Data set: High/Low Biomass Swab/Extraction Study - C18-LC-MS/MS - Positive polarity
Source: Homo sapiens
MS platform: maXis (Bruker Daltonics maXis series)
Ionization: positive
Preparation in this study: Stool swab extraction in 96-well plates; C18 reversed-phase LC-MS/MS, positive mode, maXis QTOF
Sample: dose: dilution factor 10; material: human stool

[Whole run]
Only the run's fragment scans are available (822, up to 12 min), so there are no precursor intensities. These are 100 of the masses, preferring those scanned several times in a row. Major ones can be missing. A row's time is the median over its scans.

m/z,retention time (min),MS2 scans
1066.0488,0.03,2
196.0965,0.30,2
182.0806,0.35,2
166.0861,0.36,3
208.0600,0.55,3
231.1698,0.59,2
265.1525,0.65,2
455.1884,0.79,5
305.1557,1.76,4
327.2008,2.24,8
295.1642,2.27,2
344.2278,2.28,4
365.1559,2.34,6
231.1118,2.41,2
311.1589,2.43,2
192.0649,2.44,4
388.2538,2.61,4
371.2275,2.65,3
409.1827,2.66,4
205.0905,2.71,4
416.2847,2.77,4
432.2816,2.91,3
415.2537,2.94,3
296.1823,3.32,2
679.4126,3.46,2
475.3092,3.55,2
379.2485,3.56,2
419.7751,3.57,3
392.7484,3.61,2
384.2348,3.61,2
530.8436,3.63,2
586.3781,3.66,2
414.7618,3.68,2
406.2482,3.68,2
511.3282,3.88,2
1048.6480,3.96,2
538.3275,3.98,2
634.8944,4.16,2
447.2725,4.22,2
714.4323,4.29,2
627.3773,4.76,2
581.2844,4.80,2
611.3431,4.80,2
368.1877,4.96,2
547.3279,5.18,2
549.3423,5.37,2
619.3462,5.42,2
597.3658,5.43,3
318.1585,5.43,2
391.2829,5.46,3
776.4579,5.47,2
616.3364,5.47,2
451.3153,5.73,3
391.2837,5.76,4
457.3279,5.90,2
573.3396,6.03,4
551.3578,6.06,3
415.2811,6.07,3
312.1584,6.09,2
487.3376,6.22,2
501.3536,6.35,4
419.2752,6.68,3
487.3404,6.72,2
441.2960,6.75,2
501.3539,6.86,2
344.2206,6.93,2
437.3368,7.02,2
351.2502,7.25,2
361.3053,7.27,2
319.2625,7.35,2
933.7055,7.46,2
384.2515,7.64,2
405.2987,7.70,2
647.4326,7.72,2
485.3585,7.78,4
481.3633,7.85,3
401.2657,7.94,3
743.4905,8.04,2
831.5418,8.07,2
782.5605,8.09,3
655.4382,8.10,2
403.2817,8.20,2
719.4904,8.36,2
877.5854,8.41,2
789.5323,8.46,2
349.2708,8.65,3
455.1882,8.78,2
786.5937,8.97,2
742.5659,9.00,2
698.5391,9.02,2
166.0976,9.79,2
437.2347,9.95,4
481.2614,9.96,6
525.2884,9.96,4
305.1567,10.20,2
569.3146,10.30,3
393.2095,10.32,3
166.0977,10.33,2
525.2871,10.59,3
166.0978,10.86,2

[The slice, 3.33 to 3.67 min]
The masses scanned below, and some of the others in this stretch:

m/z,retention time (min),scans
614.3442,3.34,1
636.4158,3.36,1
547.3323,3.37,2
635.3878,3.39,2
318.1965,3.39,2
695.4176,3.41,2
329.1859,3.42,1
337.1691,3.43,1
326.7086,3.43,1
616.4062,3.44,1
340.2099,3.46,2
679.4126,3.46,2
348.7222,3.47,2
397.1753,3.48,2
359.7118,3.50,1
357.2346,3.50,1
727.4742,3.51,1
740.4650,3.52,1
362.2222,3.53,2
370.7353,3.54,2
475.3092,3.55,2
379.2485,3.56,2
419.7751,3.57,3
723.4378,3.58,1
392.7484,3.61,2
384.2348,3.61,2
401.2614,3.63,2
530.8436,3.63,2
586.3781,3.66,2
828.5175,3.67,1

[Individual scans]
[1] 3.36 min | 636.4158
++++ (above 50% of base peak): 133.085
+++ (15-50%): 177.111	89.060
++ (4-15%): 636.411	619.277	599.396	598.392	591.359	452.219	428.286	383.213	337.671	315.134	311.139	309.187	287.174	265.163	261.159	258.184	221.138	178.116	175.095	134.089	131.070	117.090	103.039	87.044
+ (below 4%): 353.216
Ion C28H62NO14+, likely [M+NH4]+ of C28H58O14; structure open. (p = 0.71).
Peak assignments:
- 636.411 C28H62NO14+ (precursor)
- 591.359 C26H55O14+ (C2H7N lost)
- 428.286 C19H42NO9+
- 265.163 C12H25O6+
- 258.184 C17H24NO+
- 221.138 C10H21O5+
- 177.111 C8H17O4+
- 175.095 C8H15O4+
- 133.085 C6H13O3+
- 131.070 C6H11O3+
- 117.090 C6H13O2+
- 103.039 C4H7O3+
- 89.060 C4H9O2+
- 87.044 C4H7O2+
Possible structures for C28H58O14 [M+NH4]+ (probability):
- 0.44 CCOCCOCCOCCOCCOCCOCCOCCOCCOCCOCCOCCOCCOCCO
- 0.56 none of these

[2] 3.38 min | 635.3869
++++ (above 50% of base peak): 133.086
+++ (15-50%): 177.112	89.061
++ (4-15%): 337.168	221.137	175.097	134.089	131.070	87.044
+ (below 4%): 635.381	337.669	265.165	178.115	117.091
Likely HO-PEG14-OH, OCCOCCOCCOCCOCCOCCOCCOCCOCCOCCOCCOCCOCCOCCO (C28H58O15, [M+H]+). (p = 0.80).
Peak assignments:
- 635.381 C28H59O15+ (precursor)
- 221.137 C10H21O5+ from *CCOCCOCCOCCOCCO
- 177.112 C8H17O4+ from *CCOCCOCCOCCO
- 175.097 C8H15O4+
- 133.086 C6H13O3+ from *CCOCCOCCO
- 131.070 C6H11O3+
- 87.044 C4H7O2+
Possible structures for C28H58O15 [M+H]+ (probability):
- 0.80 HO-PEG14-OH, OCCOCCOCCOCCOCCOCCOCCOCCOCCOCCOCCOCCOCCOCCO
- 0.20 none of these

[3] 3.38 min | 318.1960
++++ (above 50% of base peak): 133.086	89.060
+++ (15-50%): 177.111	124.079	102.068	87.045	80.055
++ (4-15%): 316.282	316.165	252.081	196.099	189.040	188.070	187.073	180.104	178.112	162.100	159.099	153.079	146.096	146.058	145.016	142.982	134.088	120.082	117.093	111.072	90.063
Fragments with one fitting formula: 89.060 C4H9O2+. Often a marker: 89.060 (polyethylene glycol unit); isomers are possible.

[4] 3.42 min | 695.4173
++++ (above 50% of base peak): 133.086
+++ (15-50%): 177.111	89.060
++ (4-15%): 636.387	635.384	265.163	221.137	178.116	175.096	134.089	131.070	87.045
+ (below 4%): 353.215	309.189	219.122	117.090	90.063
Fragments with one fitting formula: 133.086 C6H13O3+, 131.070 C6H11O3+. Often a marker: 133.086 (polyethylene glycol unit); isomers are possible.

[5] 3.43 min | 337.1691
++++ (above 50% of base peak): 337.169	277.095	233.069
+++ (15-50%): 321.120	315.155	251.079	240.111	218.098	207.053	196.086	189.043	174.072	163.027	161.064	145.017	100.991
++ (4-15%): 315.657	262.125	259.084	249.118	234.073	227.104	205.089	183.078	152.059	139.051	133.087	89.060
Reads as calcium adduct ion (CaC17H29O4+). (p = 0.61)

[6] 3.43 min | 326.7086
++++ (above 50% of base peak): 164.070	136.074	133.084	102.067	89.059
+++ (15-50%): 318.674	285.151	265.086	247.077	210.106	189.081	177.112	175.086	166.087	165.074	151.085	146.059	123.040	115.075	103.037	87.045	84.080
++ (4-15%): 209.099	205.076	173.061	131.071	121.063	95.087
Fragments with one fitting formula: 115.075 C6H11O2+, 89.059 C4H9O2+, 84.080 C5H10N+. Often a marker: 89.059 (polyethylene glycol unit), 84.080 (lysine or pipecolate immonium); isomers are possible.

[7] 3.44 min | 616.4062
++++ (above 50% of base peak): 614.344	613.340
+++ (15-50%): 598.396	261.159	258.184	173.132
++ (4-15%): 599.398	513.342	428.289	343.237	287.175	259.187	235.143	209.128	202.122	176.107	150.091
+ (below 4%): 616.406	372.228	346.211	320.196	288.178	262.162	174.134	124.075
Precursor loses H2O to 598.396. Fragments with one fitting formula: 173.132 C13H17+.

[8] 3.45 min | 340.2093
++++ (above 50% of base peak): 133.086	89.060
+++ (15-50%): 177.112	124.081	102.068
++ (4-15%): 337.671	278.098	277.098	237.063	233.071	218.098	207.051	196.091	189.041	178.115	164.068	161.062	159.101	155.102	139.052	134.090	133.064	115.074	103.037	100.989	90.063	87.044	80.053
Fragments with one fitting formula: 133.086 C6H13O3+, 89.060 C4H9O2+, 87.044 C4H7O2+. Often a marker: 133.086 (polyethylene glycol unit), 89.060 (polyethylene glycol unit); isomers are possible. Tentative formulas, best first: C18H30NO5+, score 0.20.

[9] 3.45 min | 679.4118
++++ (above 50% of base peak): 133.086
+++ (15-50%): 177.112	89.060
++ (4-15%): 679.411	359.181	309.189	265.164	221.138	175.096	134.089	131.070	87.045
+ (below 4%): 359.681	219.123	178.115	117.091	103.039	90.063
[M+H]+ of C30H62O16; best candidate, uncertain: HO-PEG15-OH, OCCOCCOCCOCCOCCOCCOCCOCCOCCOCCOCCOCCOCCOCCOCCO. (p = 0.69).
Peak assignments:
- 679.411 C30H63O16+ (precursor)
- 309.189 C14H29O7+
- 265.164 C12H25O6+
- 221.138 C10H21O5+
- 177.112 C8H17O4+
- 175.096 C8H15O4+
- 133.086 C6H13O3+
- 131.070 C6H11O3+
- 89.060 C4H9O2+
- 87.045 C4H7O2+
Possible structures for C30H62O16 [M+H]+ (probability):
- 0.69 HO-PEG15-OH, OCCOCCOCCOCCOCCOCCOCCOCCOCCOCCOCCOCCOCCOCCOCCO
- 0.31 none of these

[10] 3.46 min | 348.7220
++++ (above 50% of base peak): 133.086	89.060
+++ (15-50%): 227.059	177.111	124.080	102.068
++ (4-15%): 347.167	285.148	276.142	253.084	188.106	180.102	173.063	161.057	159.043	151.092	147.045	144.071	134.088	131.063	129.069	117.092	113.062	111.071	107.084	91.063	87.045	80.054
Fragments with one fitting formula: 133.086 C6H13O3+, 129.069 C10H9+, 107.084 C8H11+, 89.060 C4H9O2+, 87.045 C4H7O2+. Often a marker: 133.086 (polyethylene glycol unit), 89.060 (polyethylene glycol unit); isomers are possible.

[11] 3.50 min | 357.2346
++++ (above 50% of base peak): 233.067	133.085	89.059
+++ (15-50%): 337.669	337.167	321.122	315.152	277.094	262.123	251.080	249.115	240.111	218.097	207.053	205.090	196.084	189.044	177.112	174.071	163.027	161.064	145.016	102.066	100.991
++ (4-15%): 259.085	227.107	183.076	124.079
Fragments with one fitting formula: 89.059 C4H9O2+. Often a marker: 89.059 (polyethylene glycol unit); isomers are possible.

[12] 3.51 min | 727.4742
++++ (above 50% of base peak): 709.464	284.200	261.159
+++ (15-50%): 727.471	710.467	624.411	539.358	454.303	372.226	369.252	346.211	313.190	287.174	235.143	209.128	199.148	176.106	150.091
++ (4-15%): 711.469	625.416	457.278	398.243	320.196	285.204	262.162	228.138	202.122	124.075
Precursor loses H2O to 709.464. Tentative formulas, best first: C38H67N2O11+, score 0.12.

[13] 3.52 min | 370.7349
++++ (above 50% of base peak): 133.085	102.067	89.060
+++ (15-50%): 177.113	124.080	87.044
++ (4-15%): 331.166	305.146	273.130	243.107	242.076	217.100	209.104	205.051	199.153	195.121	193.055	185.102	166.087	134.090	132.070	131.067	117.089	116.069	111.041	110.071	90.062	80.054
Fragments with one fitting formula: 116.069 C5H10NO2+, 110.071 C5H8N3+, 89.060 C4H9O2+, 87.044 C4H7O2+. Often a marker: 89.060 (polyethylene glycol unit); isomers are possible.

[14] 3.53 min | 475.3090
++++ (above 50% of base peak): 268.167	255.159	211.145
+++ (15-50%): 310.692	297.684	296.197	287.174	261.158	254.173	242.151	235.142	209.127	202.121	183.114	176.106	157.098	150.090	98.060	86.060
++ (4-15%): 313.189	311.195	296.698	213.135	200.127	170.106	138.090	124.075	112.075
Fragments with one fitting formula: 124.075 C7H10NO+, 98.060 C5H8NO+, 86.060 C4H8NO+.

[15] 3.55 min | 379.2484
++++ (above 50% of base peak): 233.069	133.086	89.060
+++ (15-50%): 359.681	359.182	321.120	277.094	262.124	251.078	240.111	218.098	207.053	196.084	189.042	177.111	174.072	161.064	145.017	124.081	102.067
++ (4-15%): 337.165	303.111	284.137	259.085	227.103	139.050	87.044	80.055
Fragments with one fitting formula: 133.086 C6H13O3+, 89.060 C4H9O2+, 87.044 C4H7O2+. Often a marker: 133.086 (polyethylene glycol unit), 89.060 (polyethylene glycol unit); isomers are possible.

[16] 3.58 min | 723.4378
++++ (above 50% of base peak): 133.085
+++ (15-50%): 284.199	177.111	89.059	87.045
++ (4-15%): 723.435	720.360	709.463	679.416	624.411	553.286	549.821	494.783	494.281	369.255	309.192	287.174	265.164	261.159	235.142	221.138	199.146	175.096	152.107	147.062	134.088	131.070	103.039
Likely HO-PEG16-OH, OCCOCCOCCOCCOCCOCCOCCOCCOCCOCCOCCOCCOCCOCCOCCOCCO (C32H66O17, [M+H]+). (p = 0.76).
Peak assignments:
- 723.435 C32H67O17+ (precursor)
- 369.255 C28H33+
- 265.164 C12H25O6+ from *CCOCCOCCOCCOCCOCCO
- 221.138 C10H21O5+ from *CCOCCOCCOCCOCCO
- 177.111 C8H17O4+ from *CCOCCOCCOCCO
- 175.096 C8H15O4+
- 133.085 C6H13O3+ from *CCOCCOCCO
- 131.070 C6H11O3+
- 103.039 C4H7O3+
- 89.059 C4H9O2+ from *CCOCCO
Possible structures for C32H66O17 [M+H]+ (probability):
- 0.76 HO-PEG16-OH, OCCOCCOCCOCCOCCOCCOCCOCCOCCOCCOCCOCCOCCOCCOCCOCCO
- 0.24 none of these

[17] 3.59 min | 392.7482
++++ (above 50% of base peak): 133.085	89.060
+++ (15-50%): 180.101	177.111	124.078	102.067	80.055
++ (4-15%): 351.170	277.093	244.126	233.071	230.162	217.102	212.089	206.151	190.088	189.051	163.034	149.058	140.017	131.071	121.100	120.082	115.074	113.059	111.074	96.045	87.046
Fragments with one fitting formula: 131.071 C6H11O3+, 96.045 C5H6NO+, 89.060 C4H9O2+. Often a marker: 89.060 (polyethylene glycol unit); isomers are possible.

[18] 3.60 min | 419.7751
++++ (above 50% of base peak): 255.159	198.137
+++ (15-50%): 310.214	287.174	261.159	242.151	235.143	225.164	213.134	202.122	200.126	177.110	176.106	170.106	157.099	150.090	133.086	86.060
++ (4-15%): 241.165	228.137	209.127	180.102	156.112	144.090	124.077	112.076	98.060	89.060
Fragments with one fitting formula: 156.112 C7H14N3O+, 133.086 C6H13O3+, 112.076 C6H10NO+, 98.060 C5H8NO+, 89.060 C4H9O2+, 86.060 C4H8NO+. Often a marker: 133.086 (polyethylene glycol unit); isomers are possible.

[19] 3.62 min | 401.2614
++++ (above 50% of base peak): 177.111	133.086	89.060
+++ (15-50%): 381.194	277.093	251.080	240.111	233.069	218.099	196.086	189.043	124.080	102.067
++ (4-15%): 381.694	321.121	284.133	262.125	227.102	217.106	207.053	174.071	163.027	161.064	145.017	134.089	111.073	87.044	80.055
Fragments with one fitting formula: 133.086 C6H13O3+, 87.044 C4H7O2+. Often a marker: 133.086 (polyethylene glycol unit); isomers are possible.

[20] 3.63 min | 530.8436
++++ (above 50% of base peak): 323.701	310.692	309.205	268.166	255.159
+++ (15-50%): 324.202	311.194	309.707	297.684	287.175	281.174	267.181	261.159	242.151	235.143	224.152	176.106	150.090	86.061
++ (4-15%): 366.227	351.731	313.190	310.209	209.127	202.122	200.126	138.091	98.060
Fragments with one fitting formula: 98.060 C5H8NO+, 86.061 C4H8NO+.

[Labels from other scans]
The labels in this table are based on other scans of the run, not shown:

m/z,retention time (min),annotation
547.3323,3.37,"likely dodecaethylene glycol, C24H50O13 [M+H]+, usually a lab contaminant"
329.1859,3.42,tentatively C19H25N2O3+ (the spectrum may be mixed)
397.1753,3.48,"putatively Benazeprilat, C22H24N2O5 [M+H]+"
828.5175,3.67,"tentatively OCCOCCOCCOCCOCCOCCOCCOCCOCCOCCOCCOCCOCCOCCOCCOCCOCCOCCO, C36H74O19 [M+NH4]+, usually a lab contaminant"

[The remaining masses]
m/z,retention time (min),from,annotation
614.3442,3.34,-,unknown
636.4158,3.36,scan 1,probably C28H58O14 [M+NH4]+
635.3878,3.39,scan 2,"likely HO-PEG14-OH, C28H58O15 [M+H]+, usually a lab contaminant"
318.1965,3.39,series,"probably a PEG-type polymer or detergent, one of a series 44.026 Da apart in neutral mass"
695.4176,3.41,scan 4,unknown
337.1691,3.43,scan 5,probably a calcium adduct ion
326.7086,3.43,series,"probably a PEG-type polymer or detergent, one of a series 44.026 Da apart in neutral mass"
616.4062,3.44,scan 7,unknown
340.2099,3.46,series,"probably a PEG-type polymer or detergent, one of a series 44.026 Da apart in neutral mass"
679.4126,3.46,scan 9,"tentatively HO-PEG15-OH, C30H62O16 [M+H]+, usually a lab contaminant"
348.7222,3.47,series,"probably a PEG-type polymer or detergent, one of a series 44.026 Da apart in neutral mass"
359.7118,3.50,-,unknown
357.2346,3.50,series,"probably a PEG-type polymer or detergent, one of a series 44.026 Da apart in neutral mass"
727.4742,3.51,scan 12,unknown
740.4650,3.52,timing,"probably [M+NH4]+ of the molecule that gives 723.4378 (likely HO-PEG16-OH), usually a lab contaminant"
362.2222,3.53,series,"probably a PEG-type polymer or detergent, one of a series 44.026 Da apart in neutral mass"
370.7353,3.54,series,"probably a PEG-type polymer or detergent, one of a series 44.026 Da apart in neutral mass"
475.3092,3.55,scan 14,unknown
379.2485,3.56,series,"probably a PEG-type polymer or detergent, one of a series 44.026 Da apart in neutral mass"
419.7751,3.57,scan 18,unknown
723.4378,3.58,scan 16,"likely HO-PEG16-OH, C32H66O17 [M+H]+, usually a lab contaminant"
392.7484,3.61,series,"probably a PEG-type polymer or detergent, one of a series 44.026 Da apart in neutral mass"
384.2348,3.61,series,"probably a PEG-type polymer or detergent, one of a series 44.026 Da apart in neutral mass"
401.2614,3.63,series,"probably a PEG-type polymer or detergent, one of a series 44.026 Da apart in neutral mass"
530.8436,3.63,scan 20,unknown
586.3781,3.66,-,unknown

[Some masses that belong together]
- At 3.58 min, 2 masses probably come from one molecule, likely HO-PEG16-OH (C32H66O17), usually a lab contaminant: 723.4378 [M+H]+ and 740.4650 [M+NH4]+.